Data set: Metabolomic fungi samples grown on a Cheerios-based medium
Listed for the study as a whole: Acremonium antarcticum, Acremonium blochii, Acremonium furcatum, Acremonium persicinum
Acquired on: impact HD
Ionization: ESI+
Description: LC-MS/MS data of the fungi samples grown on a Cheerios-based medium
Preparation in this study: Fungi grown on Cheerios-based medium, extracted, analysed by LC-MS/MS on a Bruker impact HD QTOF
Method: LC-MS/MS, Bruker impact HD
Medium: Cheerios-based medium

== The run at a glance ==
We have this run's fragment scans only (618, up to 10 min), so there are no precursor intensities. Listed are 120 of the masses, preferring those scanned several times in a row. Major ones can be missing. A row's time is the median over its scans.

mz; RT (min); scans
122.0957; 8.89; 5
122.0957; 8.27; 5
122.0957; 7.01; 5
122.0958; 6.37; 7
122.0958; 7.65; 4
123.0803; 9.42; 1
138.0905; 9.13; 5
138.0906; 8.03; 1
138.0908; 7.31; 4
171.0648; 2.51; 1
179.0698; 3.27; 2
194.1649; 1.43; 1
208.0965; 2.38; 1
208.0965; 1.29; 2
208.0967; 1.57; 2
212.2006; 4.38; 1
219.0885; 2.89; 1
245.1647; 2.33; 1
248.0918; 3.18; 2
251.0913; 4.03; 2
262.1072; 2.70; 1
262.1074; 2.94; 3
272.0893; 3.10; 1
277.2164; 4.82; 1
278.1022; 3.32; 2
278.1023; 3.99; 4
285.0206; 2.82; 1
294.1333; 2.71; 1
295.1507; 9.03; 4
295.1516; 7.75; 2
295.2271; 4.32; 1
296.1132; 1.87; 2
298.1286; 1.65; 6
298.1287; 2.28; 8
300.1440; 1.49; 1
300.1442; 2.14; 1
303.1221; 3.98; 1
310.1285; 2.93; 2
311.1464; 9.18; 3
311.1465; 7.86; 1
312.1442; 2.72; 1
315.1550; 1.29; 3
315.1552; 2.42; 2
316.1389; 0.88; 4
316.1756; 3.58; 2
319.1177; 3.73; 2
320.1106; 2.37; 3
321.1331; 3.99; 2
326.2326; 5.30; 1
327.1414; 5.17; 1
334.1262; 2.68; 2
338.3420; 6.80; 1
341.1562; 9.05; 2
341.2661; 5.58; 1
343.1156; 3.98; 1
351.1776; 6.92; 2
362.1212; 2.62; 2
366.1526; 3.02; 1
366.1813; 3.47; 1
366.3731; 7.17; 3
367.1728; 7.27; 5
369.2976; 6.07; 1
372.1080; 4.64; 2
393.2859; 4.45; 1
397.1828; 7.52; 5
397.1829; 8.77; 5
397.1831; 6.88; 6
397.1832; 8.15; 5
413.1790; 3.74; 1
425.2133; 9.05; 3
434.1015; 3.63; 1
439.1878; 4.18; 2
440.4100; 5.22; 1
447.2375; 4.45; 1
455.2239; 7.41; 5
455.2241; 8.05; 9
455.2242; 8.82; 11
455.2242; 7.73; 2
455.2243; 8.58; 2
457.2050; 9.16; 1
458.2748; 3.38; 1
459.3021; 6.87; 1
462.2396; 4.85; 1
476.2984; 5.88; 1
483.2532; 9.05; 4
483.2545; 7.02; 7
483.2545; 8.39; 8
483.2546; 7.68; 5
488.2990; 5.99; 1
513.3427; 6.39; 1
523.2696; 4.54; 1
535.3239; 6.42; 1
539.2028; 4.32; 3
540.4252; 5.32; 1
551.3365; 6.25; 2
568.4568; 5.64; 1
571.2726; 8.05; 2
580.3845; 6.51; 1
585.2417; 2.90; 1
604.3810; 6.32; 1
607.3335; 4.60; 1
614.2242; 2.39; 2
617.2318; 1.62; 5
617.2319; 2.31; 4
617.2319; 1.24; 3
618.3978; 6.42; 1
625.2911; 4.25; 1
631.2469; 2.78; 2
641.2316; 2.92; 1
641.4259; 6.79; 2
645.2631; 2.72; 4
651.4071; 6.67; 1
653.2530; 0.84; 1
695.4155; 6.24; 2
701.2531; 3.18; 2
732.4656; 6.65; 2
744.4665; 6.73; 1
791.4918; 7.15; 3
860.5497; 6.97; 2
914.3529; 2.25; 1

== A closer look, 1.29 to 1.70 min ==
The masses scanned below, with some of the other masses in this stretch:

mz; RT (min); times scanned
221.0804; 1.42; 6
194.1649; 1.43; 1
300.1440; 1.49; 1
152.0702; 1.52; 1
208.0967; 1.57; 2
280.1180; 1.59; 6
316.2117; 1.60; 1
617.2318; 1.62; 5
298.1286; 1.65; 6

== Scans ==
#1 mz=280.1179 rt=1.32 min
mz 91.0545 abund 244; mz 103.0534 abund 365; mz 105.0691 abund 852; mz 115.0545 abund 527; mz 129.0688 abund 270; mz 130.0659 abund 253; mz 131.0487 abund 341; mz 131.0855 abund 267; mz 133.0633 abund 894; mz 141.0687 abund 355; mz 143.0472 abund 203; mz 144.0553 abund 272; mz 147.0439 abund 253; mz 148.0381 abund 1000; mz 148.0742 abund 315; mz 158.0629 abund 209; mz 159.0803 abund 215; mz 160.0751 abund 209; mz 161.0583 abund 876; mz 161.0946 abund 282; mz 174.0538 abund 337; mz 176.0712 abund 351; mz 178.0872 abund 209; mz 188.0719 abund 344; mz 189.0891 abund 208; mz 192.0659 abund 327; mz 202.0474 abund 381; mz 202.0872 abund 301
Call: Ion C14H18NO5+, likely [M+H]+ of C14H17NO5; structure open. (p = 0.80).
Annotated peaks: 202.0872 C12H12NO2+ (C2H6O3 lost); 192.0659 C10H10NO3+ (C4H8O2 lost); 189.0891 C12H13O2+ (C2H5NO3 lost); 178.0872 C10H12NO2+; 176.0712 C10H10NO2+; 174.0538 C10H8NO2+; 161.0946 C11H13O+; 161.0583 C10H9O2+; 160.0751 C10H10NO+; 159.0803 C11H11O+; 148.0742 C9H10NO+; 148.0381 C8H6NO2+; 147.0439 C9H7O2+; 141.0687 C11H9+; 133.0633 C9H9O+; 131.0855 C10H11+; 131.0487 C9H7O+; 130.0659 C9H8N+; 129.0688 C10H9+; 115.0545 C9H7+; 105.0691 C8H9+; 103.0534 C8H7+; 91.0545 C7H7+

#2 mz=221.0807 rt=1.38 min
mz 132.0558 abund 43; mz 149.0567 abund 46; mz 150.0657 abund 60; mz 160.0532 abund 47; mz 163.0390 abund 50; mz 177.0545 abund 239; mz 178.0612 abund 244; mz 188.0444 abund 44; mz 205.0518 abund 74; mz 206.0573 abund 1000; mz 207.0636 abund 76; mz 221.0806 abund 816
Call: C12H12O4, [M+H]+: Eugenitin or an isomer (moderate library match). COc1cc2oc(C)cc(=O)c2c(O)c1C Could also be 5,7-Dimethoxy-4-methylcoumarin (COc1cc(OC)c2c(C)cc(=O)oc2c1).
Annotated peaks: 221.0806 C12H13O4+ precursor; 177.0545 C10H9O3+ (C2H4O lost)

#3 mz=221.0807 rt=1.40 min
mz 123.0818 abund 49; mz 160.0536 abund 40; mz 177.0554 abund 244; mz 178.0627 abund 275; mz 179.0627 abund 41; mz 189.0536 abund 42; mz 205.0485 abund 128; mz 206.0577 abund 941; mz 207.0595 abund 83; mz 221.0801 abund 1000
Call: Level 3: C12H12O4 | [M+H]+ | Eugenitin or isomer | COc1cc2oc(C)cc(=O)c2c(O)c1C.
Annotated peaks: 221.0801 C12H13O4+ precursor; 205.0485 C11H9O4+ (CH4 lost); 189.0536 C11H9O3+ (CH4O lost); 177.0554 C10H9O3+ (C2H4O lost)

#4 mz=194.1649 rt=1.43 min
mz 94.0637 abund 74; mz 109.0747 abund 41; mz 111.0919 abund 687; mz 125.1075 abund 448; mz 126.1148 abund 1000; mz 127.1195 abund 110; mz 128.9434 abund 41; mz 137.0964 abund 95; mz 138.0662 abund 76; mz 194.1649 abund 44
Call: Ion formula C11H20N3+; adduct and structure open. (p = 0.99).
Annotated peaks: 194.1649 C11H20N3+ precursor; 125.1075 C7H13N2+ (C4H7N lost); 111.0919 C6H11N2+ (C5H9N lost); 109.0747 C6H9N2+ (C5H11N lost); 94.0637 C6H8N+

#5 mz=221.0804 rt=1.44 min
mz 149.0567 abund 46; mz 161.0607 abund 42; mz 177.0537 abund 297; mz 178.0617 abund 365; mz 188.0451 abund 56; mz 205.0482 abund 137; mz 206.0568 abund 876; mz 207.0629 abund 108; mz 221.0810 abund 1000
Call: Formula C12H12O4, ion [M+H]+. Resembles Eugenitin (COc1cc2oc(C)cc(=O)c2c(O)c1C) but not peak for peak; possibly an isomer.
Annotated peaks: 221.0810 C12H13O4+ precursor; 205.0482 C11H9O4+ (CH4 lost); 177.0537 C10H9O3+ (C2H4O lost)

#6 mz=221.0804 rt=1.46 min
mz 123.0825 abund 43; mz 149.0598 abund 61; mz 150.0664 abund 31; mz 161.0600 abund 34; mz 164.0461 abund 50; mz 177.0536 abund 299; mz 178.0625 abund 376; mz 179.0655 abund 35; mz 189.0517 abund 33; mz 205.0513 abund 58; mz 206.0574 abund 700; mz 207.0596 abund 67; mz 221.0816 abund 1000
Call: Tentative: Eugenitin (C12H12O4, [M+H]+), c1(C)cc(=O)c2c(O)c(C)c(OC)cc2o1, or a close isomer.
Annotated peaks: 221.0816 C12H13O4+ precursor; 177.0536 C10H9O3+ (C2H4O lost); 161.0600 C10H9O2+ (C2H4O2 lost); 149.0598 C9H9O2+ (C3H4O2 lost)

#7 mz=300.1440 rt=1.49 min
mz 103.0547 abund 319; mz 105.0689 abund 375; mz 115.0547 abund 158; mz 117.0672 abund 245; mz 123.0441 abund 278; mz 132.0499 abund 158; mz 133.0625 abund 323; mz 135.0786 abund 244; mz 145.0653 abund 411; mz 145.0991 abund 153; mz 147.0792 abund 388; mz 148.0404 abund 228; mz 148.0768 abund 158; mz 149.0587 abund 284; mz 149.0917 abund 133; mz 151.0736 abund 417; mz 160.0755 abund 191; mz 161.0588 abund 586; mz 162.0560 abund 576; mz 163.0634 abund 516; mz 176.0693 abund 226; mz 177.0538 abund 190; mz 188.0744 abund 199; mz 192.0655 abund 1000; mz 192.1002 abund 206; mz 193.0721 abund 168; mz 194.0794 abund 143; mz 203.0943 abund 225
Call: Tentative composition C14H22NO6+. (p = 0.55).
Annotated peaks: 194.0794 C10H12NO3+; 192.1002 C11H14NO2+; 161.0588 C10H9O2+; 160.0755 C10H10NO+; 149.0587 C9H9O2+; 147.0792 C10H11O+; 145.0653 C10H9O+; 115.0547 C9H7+; 105.0689 C8H9+; 103.0547 C8H7+

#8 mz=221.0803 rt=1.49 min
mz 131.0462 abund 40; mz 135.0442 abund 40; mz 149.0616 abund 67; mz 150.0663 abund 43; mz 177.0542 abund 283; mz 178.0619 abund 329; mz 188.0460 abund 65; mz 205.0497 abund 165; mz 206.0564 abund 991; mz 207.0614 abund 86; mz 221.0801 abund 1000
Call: Formula C12H12O4, ion [M+H]+. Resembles Eugenitin (COc1cc2oc(C)cc(=O)c2c(O)c1C) but not peak for peak; possibly an isomer.
Annotated peaks: 221.0801 C12H13O4+ precursor; 205.0497 C11H9O4+ (CH4 lost); 177.0542 C10H9O3+ (C2H4O lost)

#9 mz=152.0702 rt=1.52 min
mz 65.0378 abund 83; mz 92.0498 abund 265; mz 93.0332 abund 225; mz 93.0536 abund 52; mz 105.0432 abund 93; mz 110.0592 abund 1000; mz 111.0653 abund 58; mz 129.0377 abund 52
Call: Ion C8H10NO2+, likely [M+H]+ of C8H9NO2; structure open. (p = 0.96).
Annotated peaks: 110.0592 C6H8NO+ (C2H2O lost); 93.0332 C6H5O+ (C2H5NO lost); 92.0498 C6H6N+ (C2H4O2 lost); 65.0378 C5H5+ (C3H5NO2 lost)
Chance of each structure for C8H9NO2 [M+H]+: 0.43 Acetaminophen, CC(=O)Nc1ccc(O)cc1; 0.18 2-Acetamidophenol, CC(=O)Nc1ccccc1O; 0.39 other

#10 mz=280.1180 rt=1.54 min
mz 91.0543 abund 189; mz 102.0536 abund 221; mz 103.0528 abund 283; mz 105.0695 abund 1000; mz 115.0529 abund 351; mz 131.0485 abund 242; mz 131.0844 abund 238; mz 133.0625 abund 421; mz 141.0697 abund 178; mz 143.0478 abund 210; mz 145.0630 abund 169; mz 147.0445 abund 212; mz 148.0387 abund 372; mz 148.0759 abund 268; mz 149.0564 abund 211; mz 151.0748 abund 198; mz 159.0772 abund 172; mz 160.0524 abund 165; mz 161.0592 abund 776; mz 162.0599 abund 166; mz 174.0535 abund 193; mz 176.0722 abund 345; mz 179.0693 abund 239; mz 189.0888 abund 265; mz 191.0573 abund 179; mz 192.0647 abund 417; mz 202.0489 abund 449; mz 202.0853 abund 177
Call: Ion C14H18NO5+, likely [M+H]+ of C14H17NO5; structure open. (p = 0.81).
Annotated peaks: 202.0853 C12H12NO2+ (C2H6O3 lost); 202.0489 C11H8NO3+; 192.0647 C10H10NO3+ (C4H8O2 lost); 179.0693 C10H11O3+; 174.0535 C10H8NO2+; 161.0592 C10H9O2+; 151.0748 C9H11O2+; 148.0759 C9H10NO+; 148.0387 C8H6NO2+; 147.0445 C9H7O2+; 143.0478 C10H7O+; 141.0697 C11H9+; 131.0844 C10H11+; 131.0485 C9H7O+; 115.0529 C9H7+; 105.0695 C8H9+; 103.0528 C8H7+; 102.0536 C4H8NO2+; 91.0543 C7H7+

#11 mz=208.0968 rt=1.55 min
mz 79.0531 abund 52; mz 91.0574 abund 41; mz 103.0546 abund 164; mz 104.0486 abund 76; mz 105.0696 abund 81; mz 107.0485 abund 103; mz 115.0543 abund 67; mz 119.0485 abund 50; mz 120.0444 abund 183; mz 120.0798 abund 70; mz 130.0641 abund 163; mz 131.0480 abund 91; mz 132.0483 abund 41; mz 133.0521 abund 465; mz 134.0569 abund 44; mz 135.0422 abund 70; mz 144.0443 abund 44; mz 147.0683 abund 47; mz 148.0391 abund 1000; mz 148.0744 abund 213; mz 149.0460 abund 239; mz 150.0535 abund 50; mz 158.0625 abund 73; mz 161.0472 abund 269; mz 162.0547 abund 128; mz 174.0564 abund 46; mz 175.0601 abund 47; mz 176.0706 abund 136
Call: Ion C11H14NO3+, likely [M+H]+ of C11H13NO3; structure open. (p = 0.91).
Annotated peaks: 176.0706 C10H10NO2+ (CH4O lost); 162.0547 C9H8NO2+ (C2H6O lost); 150.0535 C8H8NO2+ (C3H6O lost); 148.0744 C9H10NO+ (C2H4O2 lost); 148.0391 C8H6NO2+ (C3H8O lost); 144.0443 C9H6NO+; 131.0480 C9H7O+ (C2H7NO2 lost); 130.0641 C9H8N+ (C2H6O3 lost); 120.0798 C8H10N+ (C3H4O3 lost); 120.0444 C7H6NO+ (C4H8O2 lost); 119.0485 C8H7O+ (C3H7NO2 lost); 115.0543 C9H7+ (C2H7NO3 lost); 107.0485 C7H7O+; 105.0696 C8H9+; 104.0486 C7H6N+; 103.0546 C8H7+; 79.0531 C6H7+

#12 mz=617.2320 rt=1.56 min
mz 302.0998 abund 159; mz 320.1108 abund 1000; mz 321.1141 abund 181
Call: Ion C28H38N2NaO12+, likely [2M+Na]+ of C14H19NO6; structure open. This ion alone may not settle the call. (p = 0.77)

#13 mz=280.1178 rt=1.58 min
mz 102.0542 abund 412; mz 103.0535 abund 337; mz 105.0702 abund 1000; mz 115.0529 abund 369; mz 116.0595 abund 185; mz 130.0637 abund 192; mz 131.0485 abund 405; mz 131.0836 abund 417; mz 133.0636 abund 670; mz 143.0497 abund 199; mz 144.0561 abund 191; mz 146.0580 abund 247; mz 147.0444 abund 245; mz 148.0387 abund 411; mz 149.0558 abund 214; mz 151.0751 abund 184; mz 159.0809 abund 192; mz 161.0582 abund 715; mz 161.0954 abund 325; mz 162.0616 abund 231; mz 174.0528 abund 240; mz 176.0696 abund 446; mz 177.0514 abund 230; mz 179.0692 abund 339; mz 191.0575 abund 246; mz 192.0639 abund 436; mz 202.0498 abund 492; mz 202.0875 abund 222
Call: Ion C14H18NO5+, likely [M+H]+ of C14H17NO5; structure open. (p = 0.81).
Annotated peaks: 202.0875 C12H12NO2+ (C2H6O3 lost); 202.0498 C11H8NO3+; 192.0639 C10H10NO3+ (C4H8O2 lost); 179.0692 C10H11O3+; 176.0696 C10H10NO2+; 161.0954 C11H13O+; 161.0582 C10H9O2+; 159.0809 C11H11O+; 151.0751 C9H11O2+; 148.0387 C8H6NO2+; 147.0444 C9H7O2+; 143.0497 C10H7O+; 133.0636 C9H9O+; 131.0485 C9H7O+; 130.0637 C9H8N+; 115.0529 C9H7+; 105.0702 C8H9+; 103.0535 C8H7+; 102.0542 C4H8NO2+

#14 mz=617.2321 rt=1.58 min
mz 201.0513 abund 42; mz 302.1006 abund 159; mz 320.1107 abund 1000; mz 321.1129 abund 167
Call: Ion C28H38N2NaO12+, likely [2M+Na]+ of C14H19NO6; structure open. This ion alone may not settle the call. (p = 0.77)

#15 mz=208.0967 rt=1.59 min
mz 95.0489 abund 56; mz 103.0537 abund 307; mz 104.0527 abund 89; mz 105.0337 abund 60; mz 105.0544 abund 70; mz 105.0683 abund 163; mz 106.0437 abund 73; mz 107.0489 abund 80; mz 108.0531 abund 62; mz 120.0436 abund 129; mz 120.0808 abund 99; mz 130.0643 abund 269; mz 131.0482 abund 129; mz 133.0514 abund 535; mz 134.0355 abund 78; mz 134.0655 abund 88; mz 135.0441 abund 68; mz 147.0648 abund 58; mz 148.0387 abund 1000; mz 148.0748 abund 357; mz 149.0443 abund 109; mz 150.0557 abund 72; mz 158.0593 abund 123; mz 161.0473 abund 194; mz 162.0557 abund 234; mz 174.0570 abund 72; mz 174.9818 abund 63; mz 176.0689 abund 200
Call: Ion C11H14NO3+, likely [M+H]+ of C11H13NO3; structure open. (p = 0.89).
Annotated peaks: 176.0689 C10H10NO2+ (CH4O lost); 162.0557 C9H8NO2+ (C2H6O lost); 158.0593 C10H8NO+; 150.0557 C8H8NO2+ (C3H6O lost); 148.0748 C9H10NO+ (C2H4O2 lost); 148.0387 C8H6NO2+ (C3H8O lost); 135.0441 C8H7O2+ (C3H7NO lost); 131.0482 C9H7O+ (C2H7NO2 lost); 130.0643 C9H8N+ (C2H6O3 lost); 120.0808 C8H10N+ (C3H4O3 lost); 120.0436 C7H6NO+ (C4H8O2 lost); 107.0489 C7H7O+; 105.0683 C8H9+; 105.0544 C4H9O3+; 105.0337 C7H5O+; 103.0537 C8H7+; 95.0489 C6H7O+

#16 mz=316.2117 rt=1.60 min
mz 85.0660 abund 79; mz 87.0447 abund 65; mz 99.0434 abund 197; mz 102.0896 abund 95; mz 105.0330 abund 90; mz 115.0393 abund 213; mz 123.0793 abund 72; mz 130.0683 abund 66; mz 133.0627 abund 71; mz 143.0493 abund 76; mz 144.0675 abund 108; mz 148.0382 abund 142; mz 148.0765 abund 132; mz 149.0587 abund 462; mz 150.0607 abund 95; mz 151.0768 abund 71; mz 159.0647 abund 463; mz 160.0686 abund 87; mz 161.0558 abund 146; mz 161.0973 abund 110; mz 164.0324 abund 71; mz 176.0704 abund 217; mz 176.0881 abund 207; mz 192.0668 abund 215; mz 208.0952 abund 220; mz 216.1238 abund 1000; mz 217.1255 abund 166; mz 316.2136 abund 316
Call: Tentative composition C16H30NO5+. (p = 0.62).
Annotated peaks: 316.2136 C16H30NO5+ precursor; 216.1238 C10H18NO4+; 159.0647 C7H11O4+; 149.0587 C9H9O2+; 148.0765 C9H10NO+; 148.0382 C8H6NO2+; 143.0493 C10H7O+; 115.0393 C5H7O3+; 105.0330 C7H5O+; 99.0434 C5H7O2+; 87.0447 C4H7O2+
Chance of each structure for C16H29NO5 [M+H]+: 0.14 COC(=O)CCC(=O)OCCN1C(C)(C)CC(O)CC1(C)C; 0.06 C=C(CC(=O)OC)OOCCN1C(C)(C)CC(O)CC1(C)C; 0.05 COC(=O)CCC(=O)OCCN1C(C)(C)CCC(O)C1(C)C; 0.75 other

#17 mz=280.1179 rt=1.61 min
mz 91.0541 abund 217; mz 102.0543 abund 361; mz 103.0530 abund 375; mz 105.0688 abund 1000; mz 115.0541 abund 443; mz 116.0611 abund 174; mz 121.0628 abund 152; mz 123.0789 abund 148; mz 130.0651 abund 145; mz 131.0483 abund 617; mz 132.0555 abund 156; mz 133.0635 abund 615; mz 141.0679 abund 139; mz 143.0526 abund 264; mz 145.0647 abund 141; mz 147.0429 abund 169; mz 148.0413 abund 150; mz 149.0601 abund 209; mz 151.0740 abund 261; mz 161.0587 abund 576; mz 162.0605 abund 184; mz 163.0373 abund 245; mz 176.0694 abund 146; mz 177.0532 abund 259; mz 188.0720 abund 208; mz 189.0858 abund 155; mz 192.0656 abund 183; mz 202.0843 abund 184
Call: Ion C14H18NO5+, likely [M+H]+ of C14H17NO5; structure open. (p = 0.81).
Annotated peaks: 202.0843 C12H12NO2+ (C2H6O3 lost); 192.0656 C10H10NO3+ (C4H8O2 lost); 177.0532 C10H9O3+; 176.0694 C10H10NO2+; 163.0373 C9H7O3+; 161.0587 C10H9O2+; 151.0740 C9H11O2+; 149.0601 C9H9O2+; 147.0429 C9H7O2+; 145.0647 C10H9O+; 133.0635 C9H9O+; 131.0483 C9H7O+; 130.0651 C9H8N+; 115.0541 C9H7+; 105.0688 C8H9+; 103.0530 C8H7+; 102.0543 C4H8NO2+; 91.0541 C7H7+

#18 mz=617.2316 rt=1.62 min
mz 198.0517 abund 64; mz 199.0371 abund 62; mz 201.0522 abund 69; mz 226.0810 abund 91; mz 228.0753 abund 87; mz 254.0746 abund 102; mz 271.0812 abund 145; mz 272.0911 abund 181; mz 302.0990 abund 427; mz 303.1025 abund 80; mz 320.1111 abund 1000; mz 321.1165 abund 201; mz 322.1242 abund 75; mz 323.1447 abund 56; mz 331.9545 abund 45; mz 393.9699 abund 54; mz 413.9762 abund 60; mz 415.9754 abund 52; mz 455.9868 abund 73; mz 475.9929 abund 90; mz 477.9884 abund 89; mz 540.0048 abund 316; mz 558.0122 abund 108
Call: Ion C28H38N2NaO12+, likely [2M+Na]+ of C14H19NO6; structure open. This ion alone may not settle the call. (p = 0.76).
Annotated peaks: 302.0990 C14H17NNaO5+; 272.0911 C15H14NO4+; 271.0812 C12H15O7+; 201.0522 C10H10NaO3+; 198.0517 C10H9NNaO2+

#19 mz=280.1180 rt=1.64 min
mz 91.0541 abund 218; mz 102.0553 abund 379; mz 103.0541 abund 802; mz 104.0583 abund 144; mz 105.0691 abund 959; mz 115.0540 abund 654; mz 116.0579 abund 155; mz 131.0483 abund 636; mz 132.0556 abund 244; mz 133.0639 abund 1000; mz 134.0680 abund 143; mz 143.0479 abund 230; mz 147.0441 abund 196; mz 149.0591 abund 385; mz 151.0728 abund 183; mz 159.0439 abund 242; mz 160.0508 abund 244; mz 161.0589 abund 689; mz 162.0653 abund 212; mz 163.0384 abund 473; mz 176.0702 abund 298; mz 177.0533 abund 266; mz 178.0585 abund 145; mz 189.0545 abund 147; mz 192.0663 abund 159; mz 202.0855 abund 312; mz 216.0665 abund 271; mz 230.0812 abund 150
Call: Ion C14H18NO5+, likely [M+H]+ of C14H17NO5; structure open. (p = 0.80).
Annotated peaks: 230.0812 C13H12NO3+; 216.0665 C12H10NO3+; 202.0855 C12H12NO2+ (C2H6O3 lost); 192.0663 C10H10NO3+ (C4H8O2 lost); 189.0545 C11H9O3+ (C3H9NO2 lost); 177.0533 C10H9O3+; 176.0702 C10H10NO2+; 163.0384 C9H7O3+; 161.0589 C10H9O2+; 159.0439 C10H7O2+; 149.0591 C9H9O2+; 147.0441 C9H7O2+; 143.0479 C10H7O+; 133.0639 C9H9O+; 131.0483 C9H7O+; 115.0540 C9H7+; 105.0691 C8H9+; 103.0541 C8H7+; 102.0553 C4H8NO2+; 91.0541 C7H7+

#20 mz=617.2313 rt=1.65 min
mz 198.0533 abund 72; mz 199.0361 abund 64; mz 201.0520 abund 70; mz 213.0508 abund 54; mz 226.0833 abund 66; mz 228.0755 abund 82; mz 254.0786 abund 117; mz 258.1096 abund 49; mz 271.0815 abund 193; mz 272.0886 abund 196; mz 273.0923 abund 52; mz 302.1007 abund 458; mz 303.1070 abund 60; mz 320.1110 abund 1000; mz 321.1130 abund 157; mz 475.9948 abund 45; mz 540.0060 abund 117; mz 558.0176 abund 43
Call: Ion C28H38N2NaO12+, likely [2M+Na]+ of C14H19NO6; structure open. This ion alone may not settle the call. (p = 0.75).
Annotated peaks: 272.0886 C13H15NNaO4+; 258.1096 C13H17NNaO3+; 226.0833 C12H13NNaO2+; 201.0520 C10H10NaO3+

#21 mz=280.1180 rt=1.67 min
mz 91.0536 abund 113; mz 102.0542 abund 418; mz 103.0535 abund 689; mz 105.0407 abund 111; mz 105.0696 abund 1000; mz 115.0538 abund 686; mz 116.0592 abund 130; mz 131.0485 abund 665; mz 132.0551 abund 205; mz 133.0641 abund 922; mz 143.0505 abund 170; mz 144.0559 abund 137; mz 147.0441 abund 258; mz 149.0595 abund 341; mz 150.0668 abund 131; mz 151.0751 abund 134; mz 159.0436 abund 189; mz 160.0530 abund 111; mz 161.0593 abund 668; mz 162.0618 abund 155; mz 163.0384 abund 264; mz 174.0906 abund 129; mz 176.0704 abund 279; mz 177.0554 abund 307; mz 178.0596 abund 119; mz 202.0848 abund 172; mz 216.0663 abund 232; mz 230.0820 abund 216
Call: Ion C14H18NO5+, likely [M+H]+ of C14H17NO5; structure open. (p = 0.80).
Annotated peaks: 230.0820 C13H12NO3+; 216.0663 C12H10NO3+; 202.0848 C12H12NO2+ (C2H6O3 lost); 177.0554 C10H9O3+; 176.0704 C10H10NO2+; 174.0906 C11H12NO+; 163.0384 C9H7O3+; 161.0593 C10H9O2+; 159.0436 C10H7O2+; 151.0751 C9H11O2+; 149.0595 C9H9O2+; 147.0441 C9H7O2+; 133.0641 C9H9O+; 131.0485 C9H7O+; 115.0538 C9H7+; 105.0696 C8H9+; 103.0535 C8H7+; 102.0542 C4H8NO2+; 91.0536 C7H7+

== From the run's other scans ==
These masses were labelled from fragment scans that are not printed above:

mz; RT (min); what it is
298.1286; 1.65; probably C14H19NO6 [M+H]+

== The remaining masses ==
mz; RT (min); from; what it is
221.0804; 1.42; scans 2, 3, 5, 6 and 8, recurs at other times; tentatively Eugenitin or an isomer, C12H12O4 [M+H]+ (perhaps background, or a peak's tail)
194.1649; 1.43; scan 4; C11H20N3+
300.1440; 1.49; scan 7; tentatively C14H22NO6+
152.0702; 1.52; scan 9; probably C8H9NO2 [M+H]+
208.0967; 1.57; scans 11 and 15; probably C11H13NO3 [M+H]+
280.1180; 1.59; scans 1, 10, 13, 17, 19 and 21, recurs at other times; probably C14H17NO5 [M+H]+ (perhaps background, or a peak's tail)
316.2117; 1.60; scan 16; tentatively C16H30NO5+
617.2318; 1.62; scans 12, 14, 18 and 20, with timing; probably [2M+Na]+ of the molecule that gives 298.1286 (C14H19NO6)

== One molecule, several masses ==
- At 1.65 min, 2 masses probably come from one molecule, C14H19NO6: 298.1286 [M+H]+ and 617.2318 [2M+Na]+.